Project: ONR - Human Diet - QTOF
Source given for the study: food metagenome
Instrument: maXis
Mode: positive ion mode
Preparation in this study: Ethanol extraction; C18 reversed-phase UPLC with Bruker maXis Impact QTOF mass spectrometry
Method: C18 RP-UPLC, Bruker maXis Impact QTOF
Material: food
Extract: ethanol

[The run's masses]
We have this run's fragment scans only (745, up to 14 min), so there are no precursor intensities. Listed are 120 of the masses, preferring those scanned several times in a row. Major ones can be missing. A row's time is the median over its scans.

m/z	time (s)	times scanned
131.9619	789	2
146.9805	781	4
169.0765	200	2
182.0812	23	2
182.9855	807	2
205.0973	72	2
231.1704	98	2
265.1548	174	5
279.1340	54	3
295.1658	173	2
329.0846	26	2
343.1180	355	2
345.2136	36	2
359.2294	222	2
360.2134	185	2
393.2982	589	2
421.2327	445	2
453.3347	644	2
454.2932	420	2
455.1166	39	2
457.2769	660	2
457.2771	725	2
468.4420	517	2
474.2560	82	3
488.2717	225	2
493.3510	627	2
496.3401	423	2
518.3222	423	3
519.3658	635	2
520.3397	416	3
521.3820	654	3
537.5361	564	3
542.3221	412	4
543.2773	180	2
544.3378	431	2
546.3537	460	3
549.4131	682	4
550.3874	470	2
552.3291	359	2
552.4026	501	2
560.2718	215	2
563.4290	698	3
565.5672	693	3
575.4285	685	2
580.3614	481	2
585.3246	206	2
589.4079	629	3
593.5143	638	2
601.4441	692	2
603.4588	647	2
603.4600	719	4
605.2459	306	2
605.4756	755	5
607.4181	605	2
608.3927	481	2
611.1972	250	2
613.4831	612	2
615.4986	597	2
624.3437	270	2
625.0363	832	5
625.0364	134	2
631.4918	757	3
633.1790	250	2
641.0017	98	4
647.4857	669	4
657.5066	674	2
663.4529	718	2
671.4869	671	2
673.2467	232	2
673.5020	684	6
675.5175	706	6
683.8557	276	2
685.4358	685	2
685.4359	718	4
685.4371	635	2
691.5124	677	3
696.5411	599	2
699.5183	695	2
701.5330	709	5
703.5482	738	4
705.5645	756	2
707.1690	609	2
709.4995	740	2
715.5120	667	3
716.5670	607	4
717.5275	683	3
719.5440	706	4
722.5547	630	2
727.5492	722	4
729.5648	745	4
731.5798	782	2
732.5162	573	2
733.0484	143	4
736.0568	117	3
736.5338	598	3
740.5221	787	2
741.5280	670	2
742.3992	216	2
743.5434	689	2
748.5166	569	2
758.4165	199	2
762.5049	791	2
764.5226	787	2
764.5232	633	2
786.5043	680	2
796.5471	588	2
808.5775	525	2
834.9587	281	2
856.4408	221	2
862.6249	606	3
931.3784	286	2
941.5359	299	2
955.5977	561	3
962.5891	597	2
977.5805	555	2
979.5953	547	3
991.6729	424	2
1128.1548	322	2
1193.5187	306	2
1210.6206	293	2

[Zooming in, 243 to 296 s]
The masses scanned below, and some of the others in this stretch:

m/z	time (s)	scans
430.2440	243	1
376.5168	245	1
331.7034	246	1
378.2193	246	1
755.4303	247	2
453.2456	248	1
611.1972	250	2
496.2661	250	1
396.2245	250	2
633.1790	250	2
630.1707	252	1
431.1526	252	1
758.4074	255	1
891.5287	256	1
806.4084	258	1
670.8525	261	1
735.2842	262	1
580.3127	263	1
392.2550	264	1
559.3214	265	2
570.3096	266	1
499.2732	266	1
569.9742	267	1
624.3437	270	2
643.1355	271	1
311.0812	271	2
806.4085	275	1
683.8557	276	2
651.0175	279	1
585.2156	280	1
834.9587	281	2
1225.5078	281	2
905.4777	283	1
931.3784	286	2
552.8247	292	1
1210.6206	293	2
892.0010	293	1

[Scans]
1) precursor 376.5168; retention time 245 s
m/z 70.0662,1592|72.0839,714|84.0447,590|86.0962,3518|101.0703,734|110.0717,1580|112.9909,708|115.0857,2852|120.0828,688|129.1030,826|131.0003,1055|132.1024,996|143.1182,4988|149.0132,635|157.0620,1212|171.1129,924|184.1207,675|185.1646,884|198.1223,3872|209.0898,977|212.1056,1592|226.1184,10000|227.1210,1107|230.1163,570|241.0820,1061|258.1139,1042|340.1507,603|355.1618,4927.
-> Fragments with one fitting formula: 171.1129 C8H15N2O2+, 143.1182 C7H15N2O+, 132.1024 C6H14NO2+, 129.1030 C6H13N2O+, 110.0717 C5H8N3+, 86.0962 C5H12N+, 84.0447 C4H6NO+. Often a marker: 110.0717 (histidine immonium), 86.0962 (leucine or isoleucine immonium); isomers are possible.

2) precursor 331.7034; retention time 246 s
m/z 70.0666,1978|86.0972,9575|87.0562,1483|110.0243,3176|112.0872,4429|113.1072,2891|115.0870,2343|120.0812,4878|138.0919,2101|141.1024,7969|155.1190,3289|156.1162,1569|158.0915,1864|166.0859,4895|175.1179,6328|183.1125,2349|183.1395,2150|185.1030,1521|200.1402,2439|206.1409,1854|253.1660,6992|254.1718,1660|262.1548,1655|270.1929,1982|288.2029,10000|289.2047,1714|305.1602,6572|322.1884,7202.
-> Fragments with one fitting formula: 120.0812 C8H10N+, 115.0870 C5H11N2O+, 113.1072 C6H13N2+, 112.0872 C5H10N3+, 110.0243 C5H4NO2+. Often a marker: 120.0812 (phenylalanine immonium); isomers are possible.

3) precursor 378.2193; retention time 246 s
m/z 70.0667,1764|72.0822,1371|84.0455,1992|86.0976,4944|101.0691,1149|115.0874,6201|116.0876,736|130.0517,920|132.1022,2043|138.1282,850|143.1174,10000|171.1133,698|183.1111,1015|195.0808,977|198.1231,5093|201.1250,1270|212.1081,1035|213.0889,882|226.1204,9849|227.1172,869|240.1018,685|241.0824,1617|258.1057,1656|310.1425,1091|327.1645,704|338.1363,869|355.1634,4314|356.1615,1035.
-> Fragments with one fitting formula: 171.1133 C8H15N2O2+, 138.1282 C9H16N+, 132.1022 C6H14NO2+.

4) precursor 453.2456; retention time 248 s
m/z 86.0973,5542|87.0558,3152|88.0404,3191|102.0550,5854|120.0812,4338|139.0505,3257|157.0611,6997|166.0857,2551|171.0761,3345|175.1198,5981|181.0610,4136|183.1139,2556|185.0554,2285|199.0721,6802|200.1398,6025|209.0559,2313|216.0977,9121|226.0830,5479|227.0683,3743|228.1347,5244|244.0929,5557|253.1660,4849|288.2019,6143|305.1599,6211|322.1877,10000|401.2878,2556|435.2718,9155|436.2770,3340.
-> Fragments with one fitting formula: 157.0611 C6H9N2O3+, 139.0505 C6H7N2O2+, 120.0812 C8H10N+, 102.0550 C4H8NO2+, 87.0558 C3H7N2O+. Often a marker: 120.0812 (phenylalanine immonium); isomers are possible.

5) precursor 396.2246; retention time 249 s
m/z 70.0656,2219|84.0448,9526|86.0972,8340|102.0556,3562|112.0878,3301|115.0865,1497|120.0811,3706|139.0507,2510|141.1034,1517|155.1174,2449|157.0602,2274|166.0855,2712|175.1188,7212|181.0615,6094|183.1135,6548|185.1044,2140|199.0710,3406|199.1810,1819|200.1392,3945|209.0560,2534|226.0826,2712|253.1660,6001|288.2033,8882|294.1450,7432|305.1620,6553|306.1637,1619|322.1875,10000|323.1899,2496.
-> Losses from the precursor: C3H9NO2 to 305.1620. Fragments with one fitting formula: 139.0507 C6H7N2O2+, 120.0811 C8H10N+, 115.0865 C5H11N2O+, 102.0556 C4H8NO2+, 84.0448 C4H6NO+, 70.0656 C4H8N+. Often a marker: 120.0811 (phenylalanine immonium), 84.0448 (glutamate or glutamine fragment), 70.0656 (proline immonium); isomers are possible. Ranked ion formulas (unconfirmed): C18H30N5O5+, score 0.22.

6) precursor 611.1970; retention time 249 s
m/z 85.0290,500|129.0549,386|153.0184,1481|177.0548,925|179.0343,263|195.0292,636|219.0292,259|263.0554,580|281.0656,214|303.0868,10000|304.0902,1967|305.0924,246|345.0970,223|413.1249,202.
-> [M+H]+ of C28H34O15; a weak lead is Hesperidin, COc1ccc(C2CC(=O)c3c(O)cc(OC4OC(COC5OC(C)C(O)C(O)C5O)C(O)C(O)C4O)cc3O2)cc1O or something close to it. Class: Flavonoids.
Peak formulas, by exact mass: m/z 85.0290 C4H5O2+; m/z 153.0184 C7H5O4+; m/z 177.0548 C10H9O3+; m/z 195.0292 C9H7O5+; m/z 263.0554 C13H11O6+; m/z 303.0868 C16H15O6+

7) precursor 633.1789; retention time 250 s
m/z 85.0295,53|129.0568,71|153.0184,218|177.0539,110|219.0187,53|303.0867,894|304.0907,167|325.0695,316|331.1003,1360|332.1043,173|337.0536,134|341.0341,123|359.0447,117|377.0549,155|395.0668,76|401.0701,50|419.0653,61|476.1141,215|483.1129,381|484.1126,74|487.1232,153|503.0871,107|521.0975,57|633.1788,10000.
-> Comes out with scan 6, and the two masses fit one molecule, C28H34O15, as [M+H]+ there and [M+Na]+ here. Going by this scan only: [M+Na]+ of C28H34O15; probably Neohesperidin, COc1ccc(C2CC(=O)c3c(O)cc(OC4OC(CO)C(O)C(O)C4OC4OC(C)C(O)C(O)C4O)cc3O2)cc1O or a near isomer. Class: Flavonoids.
Peak formulas, by exact mass: m/z 153.0184 C7H5O4+; m/z 177.0539 C10H9O3+; m/z 303.0867 C16H15O6+; m/z 325.0695 C16H14NaO6+; m/z 331.1003 C12H20NaO9+; m/z 337.0536 C13H14NaO9+; m/z 341.0341 C8H14NaO13+; m/z 359.0447 C8H16NaO14+; m/z 476.1141 C17H25NaO14+•; m/z 633.1788 C28H34NaO15+ (precursor)
Chance of each structure for C28H34O15 [M+Na]+: 0.10 Neohesperidin, COc1ccc(C2CC(=O)c3c(O)cc(OC4OC(CO)C(O)C(O)C4OC4OC(C)C(O)C(O)C4O)cc3O2)cc1O; 0.06 Hesperidin, COc1ccc(C2CC(=O)c3c(O)cc(OC4OC(COC5OC(C)C(O)C(O)C5O)C(O)C(O)C4O)cc3O2)cc1O; 0.06 COc1cc(C2CC(=O)c3c(O)cc(OC4OC(CO)C(O)C(O)C4OC4OC(C)C(O)C(O)C4O)cc3O2)ccc1O; 0.06 COc1ccc(C=CC(=O)c2c(O)cc(OC3OC(CO)C(O)C(O)C3OC3OC(C)C(O)C(O)C3O)cc2O)cc1O; 0.04 Clematin, COc1cc(C2CC(=O)c3c(O)cc(OC4OC(COC5OC(C)C(O)C(O)C5O)C(O)C(O)C4O)cc3O2)ccc1O; 0.68 other

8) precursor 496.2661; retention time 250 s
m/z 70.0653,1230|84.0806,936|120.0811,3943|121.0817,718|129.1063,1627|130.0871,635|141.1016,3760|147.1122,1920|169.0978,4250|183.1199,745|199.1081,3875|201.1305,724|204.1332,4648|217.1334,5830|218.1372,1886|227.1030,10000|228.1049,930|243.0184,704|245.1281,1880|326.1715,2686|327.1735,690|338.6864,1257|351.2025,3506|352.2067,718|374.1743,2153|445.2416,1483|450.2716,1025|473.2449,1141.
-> Fragments with one fitting formula: 169.0978 C8H13N2O2+, 120.0811 C8H10N+, 84.0806 C5H10N+, 70.0653 C4H8N+. Often a marker: 120.0811 (phenylalanine immonium); isomers are possible.

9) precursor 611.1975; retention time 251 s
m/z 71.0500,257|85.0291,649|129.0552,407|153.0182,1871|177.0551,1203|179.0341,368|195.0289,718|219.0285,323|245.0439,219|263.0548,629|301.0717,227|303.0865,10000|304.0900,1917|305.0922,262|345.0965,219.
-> Elutes with scan 7, and together they fit one molecule, C28H34O15, as [M+Na]+ there and [M+H]+ here. Without that clue: [M+H]+ of C28H34O15; a weak lead is Hesperidin, COc1ccc(C2CC(=O)c3c(O)cc(OC4OC(COC5OC(C)C(O)C(O)C5O)C(O)C(O)C4O)cc3O2)cc1O or something close to it. Class: Flavonoids.
Peak formulas, by exact mass: m/z 85.0291 C4H5O2+; m/z 129.0552 C6H9O3+; m/z 153.0182 C7H5O4+; m/z 177.0551 C10H9O3+; m/z 195.0289 C9H7O5+; m/z 263.0548 C13H11O6+; m/z 303.0865 C16H15O6+

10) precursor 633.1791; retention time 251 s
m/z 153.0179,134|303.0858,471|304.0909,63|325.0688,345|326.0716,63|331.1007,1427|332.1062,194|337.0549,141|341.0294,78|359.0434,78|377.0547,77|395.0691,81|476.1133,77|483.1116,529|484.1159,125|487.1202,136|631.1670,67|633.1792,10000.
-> Elutes with scan 6, and together they fit one molecule, C28H34O15, as [M+H]+ there and [M+Na]+ here. Without that clue: [M+Na]+ of C28H34O15; probably Neohesperidin, COc1ccc(C2CC(=O)c3c(O)cc(OC4OC(CO)C(O)C(O)C4OC4OC(C)C(O)C(O)C4O)cc3O2)cc1O or a near isomer. Class: Flavonoids.
Peak formulas, by exact mass: m/z 153.0179 C7H5O4+; m/z 303.0858 C16H15O6+; m/z 325.0688 C16H14NaO6+; m/z 331.1007 C12H20NaO9+; m/z 337.0549 C15H13O9+; m/z 341.0294 C17H9O8+; m/z 359.0434 C8H16NaO14+; m/z 483.1116 C19H24NaO13+; m/z 487.1202 C22H24NaO11+; m/z 633.1792 C28H34NaO15+ (precursor)
Chance of each structure for C28H34O15 [M+Na]+: 0.09 Neohesperidin, COc1ccc(C2CC(=O)c3c(O)cc(OC4OC(CO)C(O)C(O)C4OC4OC(C)C(O)C(O)C4O)cc3O2)cc1O; 0.06 Hesperidin, COc1ccc(C2CC(=O)c3c(O)cc(OC4OC(COC5OC(C)C(O)C(O)C5O)C(O)C(O)C4O)cc3O2)cc1O; 0.06 COc1cc(C2CC(=O)c3c(O)cc(OC4OC(CO)C(O)C(O)C4OC4OC(C)C(O)C(O)C4O)cc3O2)ccc1O; 0.06 COc1ccc(C=CC(=O)c2c(O)cc(OC3OC(CO)C(O)C(O)C3OC3OC(C)C(O)C(O)C3O)cc2O)cc1O; 0.04 Clematin, COc1cc(C2CC(=O)c3c(O)cc(OC4OC(COC5OC(C)C(O)C(O)C5O)C(O)C(O)C4O)cc3O2)ccc1O; 0.69 other

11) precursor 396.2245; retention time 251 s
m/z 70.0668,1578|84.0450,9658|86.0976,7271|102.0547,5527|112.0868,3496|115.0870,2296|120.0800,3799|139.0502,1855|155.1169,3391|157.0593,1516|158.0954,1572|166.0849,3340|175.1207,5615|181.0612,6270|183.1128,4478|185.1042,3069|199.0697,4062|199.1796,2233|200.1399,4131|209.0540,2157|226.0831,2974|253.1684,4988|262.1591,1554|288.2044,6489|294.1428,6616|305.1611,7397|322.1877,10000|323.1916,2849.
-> Losses from the precursor: C3H9NO2 to 305.1611. Fragments with one fitting formula: 139.0502 C6H7N2O2+, 115.0870 C5H11N2O+, 112.0868 C5H10N3+, 102.0547 C4H8NO2+, 84.0450 C4H6NO+. Often a marker: 84.0450 (glutamate or glutamine fragment); isomers are possible. Ranked ion formulas (unconfirmed): C18H30N5O5+, score 0.19.

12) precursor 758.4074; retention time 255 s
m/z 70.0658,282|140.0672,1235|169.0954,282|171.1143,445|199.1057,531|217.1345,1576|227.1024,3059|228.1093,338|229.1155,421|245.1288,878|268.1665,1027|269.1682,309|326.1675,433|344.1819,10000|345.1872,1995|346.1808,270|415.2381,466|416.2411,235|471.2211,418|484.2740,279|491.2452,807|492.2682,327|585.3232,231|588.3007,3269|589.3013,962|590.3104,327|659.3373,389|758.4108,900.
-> C37H56N7O10+; most likely C37H55N7O10 as [M+H]+. No structure assigned. Class: Carboxylic acids and derivatives.
Peak formulas, by exact mass: m/z 217.1345 C13H17N2O+; m/z 227.1024 C10H15N2O4+; m/z 229.1155 C5H17N4O6+; m/z 245.1288 C14H17N2O2+; m/z 268.1665 C13H22N3O3+; m/z 326.1675 C10H24N5O7+; m/z 344.1819 C15H26N3O6+; m/z 415.2381 C27H31N2O2+; m/z 471.2211 C19H31N6O8+; m/z 588.3007 C24H42N7O10+; m/z 758.4108 C37H56N7O10+ (precursor)
Chance of each structure for C37H55N7O10 [M+H]+: 0.22 CC(NC(=O)C(N)C(C)C)C(=O)N1CCCC1C(=O)NC(Cc1ccccc1)C(=O)N1CCCC1C(=O)NC(CCC(=O)O)C(=O)NC(C(=O)O)C(C)C (in silico); 0.78 other

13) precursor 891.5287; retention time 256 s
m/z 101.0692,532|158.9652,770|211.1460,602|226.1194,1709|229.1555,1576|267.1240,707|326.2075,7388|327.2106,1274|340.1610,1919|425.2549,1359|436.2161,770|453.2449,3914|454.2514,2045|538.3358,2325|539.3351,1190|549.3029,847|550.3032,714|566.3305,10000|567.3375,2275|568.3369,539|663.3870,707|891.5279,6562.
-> [M+H]+ of C42H70N10O11; a weak lead is CCC(C)C(NC(=O)C(CC(N)=O)NC(=O)C(CCC(N)=O)NC(=O)C1CCCN1C(=O)C(N)CC(C)C)C(=O)N1CCCC1C(=O)N1CCCC1C(=O)NC(CC(C)C)C(=O)O or something close to it.
Peak formulas, by exact mass: m/z 226.1194 C10H16N3O3+; m/z 229.1555 C11H21N2O3+; m/z 326.2075 C16H28N3O4+; m/z 436.2161 C15H30N7O8+; m/z 663.3870 C35H55N2O10+; m/z 891.5279 C42H71N10O11+ (precursor)
Chance of each structure for C42H70N10O11 [M+H]+: 0.13 CCC(C)C(NC(=O)C(CC(N)=O)NC(=O)C(CCC(N)=O)NC(=O)C1CCCN1C(=O)C(N)CC(C)C)C(=O)N1CCCC1C(=O)N1CCCC1C(=O)NC(CC(C)C)C(=O)O; 0.87 other

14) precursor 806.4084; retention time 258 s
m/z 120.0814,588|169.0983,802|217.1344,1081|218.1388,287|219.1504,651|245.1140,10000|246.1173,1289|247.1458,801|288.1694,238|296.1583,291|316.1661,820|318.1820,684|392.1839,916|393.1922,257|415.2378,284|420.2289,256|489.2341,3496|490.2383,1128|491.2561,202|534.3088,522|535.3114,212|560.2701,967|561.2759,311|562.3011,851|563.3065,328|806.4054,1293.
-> [M+H]+ of C41H55N7O10; a weak lead is CC(NC(=O)C(NC(=O)C(N)Cc1ccccc1)C(C)C)C(=O)N1CCCC1C(=O)NC(Cc1ccccc1)C(=O)N1CCCC1C(=O)NC(CCC(=O)O)C(=O)O or something close to it. Class: Carboxylic acids and derivatives.
Peak formulas, by exact mass: m/z 120.0814 C8H10N+; m/z 169.0983 C8H13N2O2+; m/z 217.1344 C13H17N2O+; m/z 219.1504 C13H19N2O+; m/z 316.1661 C17H22N3O3+; m/z 318.1820 C17H24N3O3+; m/z 392.1839 C20H22N7O2+; m/z 489.2341 C24H33N4O7+; m/z 560.2701 C22H38N7O10+; m/z 806.4054 C41H56N7O10+ (precursor)

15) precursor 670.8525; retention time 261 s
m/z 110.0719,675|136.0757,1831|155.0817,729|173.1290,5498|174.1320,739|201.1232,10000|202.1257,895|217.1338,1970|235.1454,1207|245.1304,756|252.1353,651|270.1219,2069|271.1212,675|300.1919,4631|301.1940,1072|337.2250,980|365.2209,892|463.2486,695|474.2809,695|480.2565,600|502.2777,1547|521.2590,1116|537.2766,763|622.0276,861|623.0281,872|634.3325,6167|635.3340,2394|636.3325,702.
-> Fragments with one fitting formula: 173.1290 C8H17N2O2+, 155.0817 C7H11N2O2+, 136.0757 C8H10NO+. Often a marker: 136.0757 (tyrosine immonium); isomers are possible.

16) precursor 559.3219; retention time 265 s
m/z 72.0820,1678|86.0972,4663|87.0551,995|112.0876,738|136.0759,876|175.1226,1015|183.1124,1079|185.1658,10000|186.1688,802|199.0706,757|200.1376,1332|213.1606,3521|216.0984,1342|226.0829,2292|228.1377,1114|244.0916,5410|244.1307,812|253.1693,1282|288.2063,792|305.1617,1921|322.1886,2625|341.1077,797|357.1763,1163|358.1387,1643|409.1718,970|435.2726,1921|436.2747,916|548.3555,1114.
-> Fragments with one fitting formula: 136.0759 C8H10NO+, 87.0551 C3H7N2O+.

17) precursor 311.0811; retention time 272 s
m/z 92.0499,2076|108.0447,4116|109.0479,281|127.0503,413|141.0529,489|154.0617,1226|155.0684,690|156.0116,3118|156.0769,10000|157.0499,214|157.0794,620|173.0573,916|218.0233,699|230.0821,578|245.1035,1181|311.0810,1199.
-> Likely Sulfadimethoxine, COc1cc(NS(=O)(=O)c2ccc(N)cc2)nc(OC)n1 (C12H14N4O4S, [M+H]+). Class: Benzene and substituted derivatives.
Peak formulas, by exact mass: m/z 92.0499 C6H6N+ (*c1ccc(N)cc1); m/z 108.0447 C6H6NO+; m/z 127.0503 C5H7N2O2+; m/z 154.0617 C6H8N3O2+ (*Nc1cc(OC)nc(OC)n1); m/z 156.0116 C6H6NO2S+ (*S(=O)(=O)c1ccc(N)cc1); m/z 156.0769 C6H10N3O2+ (*Nc1cc(OC)nc(OC)n1); m/z 218.0233 C6H8N3O4S+ (*S(=O)(=O)Nc1cc(OC)nc(OC)n1); m/z 245.1035 C12H13N4O2+ (H2O2S lost); m/z 311.0810 C12H15N4O4S+ (precursor)
Chance of each structure for C12H14N4O4S [M+H]+: 0.79 Sulfadimethoxine, COc1cc(NS(=O)(=O)c2ccc(N)cc2)nc(OC)n1; 0.09 sulphamoprine, COc1cc(OC)nc(NS(=O)(=O)c2ccc(N)cc2)n1; 0.05 Sulfadoxine, COc1ncnc(NS(=O)(=O)c2ccc(N)cc2)c1OC; 0.07 other

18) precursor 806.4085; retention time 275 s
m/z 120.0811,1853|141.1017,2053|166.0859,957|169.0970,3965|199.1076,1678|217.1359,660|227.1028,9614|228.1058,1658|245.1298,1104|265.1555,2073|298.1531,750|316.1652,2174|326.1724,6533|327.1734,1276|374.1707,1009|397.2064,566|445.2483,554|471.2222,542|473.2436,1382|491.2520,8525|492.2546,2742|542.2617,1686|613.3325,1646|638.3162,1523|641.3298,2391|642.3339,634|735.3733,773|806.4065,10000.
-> [M+H]+ of C41H55N7O10; probably CC(N)C(=O)N1CCCC1C(=O)NC(Cc1ccccc1)C(=O)N1CCCC1C(=O)NC(CCC(=O)O)C(=O)NC(C(=O)NC(Cc1ccccc1)C(=O)O)C(C)C or a near isomer. Class: Carboxylic acids and derivatives.
Peak formulas, by exact mass: m/z 120.0811 C8H10N+; m/z 141.1017 C7H13N2O+; m/z 166.0859 C9H12NO2+; m/z 169.0970 C8H13N2O2+; m/z 199.1076 C9H15N2O3+; m/z 227.1028 C10H15N2O4+; m/z 245.1298 C14H17N2O2+; m/z 265.1555 C14H21N2O3+; m/z 316.1652 C17H22N3O3+; m/z 374.1707 C19H24N3O5+; m/z 445.2483 C28H33N2O3+; m/z 473.2436 C29H33N2O4+; m/z 542.2617 C27H36N5O7+; m/z 638.3162 C28H44N7O10+; m/z 641.3298 C32H45N6O8+; m/z 735.3733 C38H51N6O9+ (C3H5NO lost); m/z 806.4065 C41H56N7O10+ (precursor)

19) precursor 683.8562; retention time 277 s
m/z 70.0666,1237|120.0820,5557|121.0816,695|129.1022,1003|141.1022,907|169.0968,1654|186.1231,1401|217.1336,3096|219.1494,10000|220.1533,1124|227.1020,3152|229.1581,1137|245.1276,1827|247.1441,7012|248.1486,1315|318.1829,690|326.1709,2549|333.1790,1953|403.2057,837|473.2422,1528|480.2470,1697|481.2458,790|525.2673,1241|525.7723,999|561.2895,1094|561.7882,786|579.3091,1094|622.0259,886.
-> Fragments with one fitting formula: 141.1022 C7H13N2O+, 129.1022 C6H13N2O+.

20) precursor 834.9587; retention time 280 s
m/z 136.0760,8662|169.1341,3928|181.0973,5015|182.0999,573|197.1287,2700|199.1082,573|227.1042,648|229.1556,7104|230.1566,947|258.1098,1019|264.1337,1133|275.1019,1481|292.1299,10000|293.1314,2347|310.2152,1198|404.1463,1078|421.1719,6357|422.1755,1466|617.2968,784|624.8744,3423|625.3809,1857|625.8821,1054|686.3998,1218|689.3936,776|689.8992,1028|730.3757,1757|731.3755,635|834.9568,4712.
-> Fragments with one fitting formula: 169.1341 C9H17N2O+, 136.0760 C8H10NO+. Often a marker: 136.0760 (tyrosine immonium); isomers are possible.

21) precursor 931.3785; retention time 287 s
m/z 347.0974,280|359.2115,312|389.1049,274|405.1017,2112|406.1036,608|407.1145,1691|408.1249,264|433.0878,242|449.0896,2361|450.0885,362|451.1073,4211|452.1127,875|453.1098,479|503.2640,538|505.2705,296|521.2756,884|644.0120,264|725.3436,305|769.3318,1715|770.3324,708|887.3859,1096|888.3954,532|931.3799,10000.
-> Ion formula probably C41H64NaO22+.
Peak formulas, by exact mass: m/z 347.0974 C14H19O10+; m/z 389.1049 C14H22NaO11+; m/z 405.1017 C14H22NaO12+; m/z 407.1145 C23H19O7+; m/z 449.0896 C15H22NaO14+; m/z 451.1073 C15H24NaO14+; m/z 521.2756 C28H41O9+; m/z 725.3436 C29H57O20+; m/z 931.3799 C41H64NaO22+ (precursor)

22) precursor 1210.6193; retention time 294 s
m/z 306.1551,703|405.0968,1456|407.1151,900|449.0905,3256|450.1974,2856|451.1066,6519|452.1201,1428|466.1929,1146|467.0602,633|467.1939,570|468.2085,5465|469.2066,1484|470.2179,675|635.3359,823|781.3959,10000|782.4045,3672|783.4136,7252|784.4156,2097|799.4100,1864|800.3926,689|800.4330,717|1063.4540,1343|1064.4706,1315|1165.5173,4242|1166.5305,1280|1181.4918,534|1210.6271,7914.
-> Ion formula probably C57H96NO26+.
Peak formulas, by exact mass: m/z 306.1551 C13H24NO7+; m/z 405.0968 C23H17O7+; m/z 449.0905 C27H15NO6+•; m/z 450.1974 C19H32NO11+; m/z 451.1066 C27H17NO6+•; m/z 452.1201 C20H22NO11+; m/z 466.1929 C19H32NO12+; m/z 467.0602 C23H15O11+; m/z 468.2085 C19H34NO12+; m/z 469.2066 C23H33O10+; m/z 470.2179 C26H32NO7+; m/z 782.4045 C32H64NO20+; m/z 799.4100 C40H63O16+; m/z 800.3926 C35H62NO19+; m/z 1064.4706 C49H76O25+•; m/z 1210.6271 C57H96NO26+ (precursor)

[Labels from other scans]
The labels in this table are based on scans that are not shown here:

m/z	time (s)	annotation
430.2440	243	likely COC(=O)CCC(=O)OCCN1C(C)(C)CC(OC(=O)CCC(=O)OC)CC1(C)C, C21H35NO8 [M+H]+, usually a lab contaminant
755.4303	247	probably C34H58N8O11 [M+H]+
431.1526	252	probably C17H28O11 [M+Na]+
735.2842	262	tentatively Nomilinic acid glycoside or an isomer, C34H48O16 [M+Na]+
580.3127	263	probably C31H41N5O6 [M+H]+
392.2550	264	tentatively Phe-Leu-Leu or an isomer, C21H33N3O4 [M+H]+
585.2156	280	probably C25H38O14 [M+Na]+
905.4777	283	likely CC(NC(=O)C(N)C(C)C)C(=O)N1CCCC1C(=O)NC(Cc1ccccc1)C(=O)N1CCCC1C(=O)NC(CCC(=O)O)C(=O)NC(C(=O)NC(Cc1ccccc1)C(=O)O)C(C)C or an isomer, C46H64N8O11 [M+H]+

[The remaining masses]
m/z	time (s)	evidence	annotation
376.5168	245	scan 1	unlabelled
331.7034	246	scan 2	unlabelled
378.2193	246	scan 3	unlabelled
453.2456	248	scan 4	unlabelled
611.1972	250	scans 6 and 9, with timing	tentatively Hesperidin or an isomer, C28H34O15 [M+H]+, though it may just be [M+H]+ of the molecule that gives 633.1790 (likely Neohesperidin or an isomer)
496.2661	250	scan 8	unlabelled
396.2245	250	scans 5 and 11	unlabelled
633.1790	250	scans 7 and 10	likely Neohesperidin or an isomer, C28H34O15 [M+Na]+
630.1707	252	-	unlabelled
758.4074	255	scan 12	probably C37H55N7O10 [M+H]+
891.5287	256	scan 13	tentatively CCC(C)C(NC(=O)C(CC(N)=O)NC(=O)C(CCC(N)=O)NC(=O)C1CCCN1C(=O)C(N)CC(C)C)C(=O)N1CCCC1C(=O)N1CCCC1C(=O)NC(CC(C)C)C(=O)O or an isomer, C42H70N10O11 [M+H]+
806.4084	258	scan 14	tentatively CC(NC(=O)C(NC(=O)C(N)Cc1ccccc1)C(C)C)C(=O)N1CCCC1C(=O)NC(Cc1ccccc1)C(=O)N1CCCC1C(=O)NC(CCC(=O)O)C(=O)O or an isomer, C41H55N7O10 [M+H]+
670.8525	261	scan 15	unlabelled
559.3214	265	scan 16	unlabelled
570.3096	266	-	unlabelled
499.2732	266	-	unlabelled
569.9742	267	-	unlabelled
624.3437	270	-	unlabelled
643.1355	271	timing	probably [2M+Na]+ of the molecule that gives 311.0812 (likely Sulfadimethoxine), often an added standard
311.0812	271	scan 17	likely Sulfadimethoxine, C12H14N4O4S [M+H]+, often an added standard
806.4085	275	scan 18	likely CC(N)C(=O)N1CCCC1C(=O)NC(Cc1ccccc1)C(=O)N1CCCC1C(=O)NC(CCC(=O)O)C(=O)NC(C(=O)NC(Cc1ccccc1)C(=O)O)C(C)C or an isomer, C41H55N7O10 [M+H]+
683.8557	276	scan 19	unlabelled
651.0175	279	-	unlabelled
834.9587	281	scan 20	unlabelled
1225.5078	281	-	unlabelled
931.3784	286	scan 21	tentatively C41H64NaO22+
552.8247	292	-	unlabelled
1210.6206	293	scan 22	tentatively C57H96NO26+
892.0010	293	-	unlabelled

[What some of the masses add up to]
- At 271 s, 2 masses probably come from one molecule, likely Sulfadimethoxine (C12H14N4O4S), often an added standard: 311.0812 [M+H]+ and 643.1355 [2M+Na]+.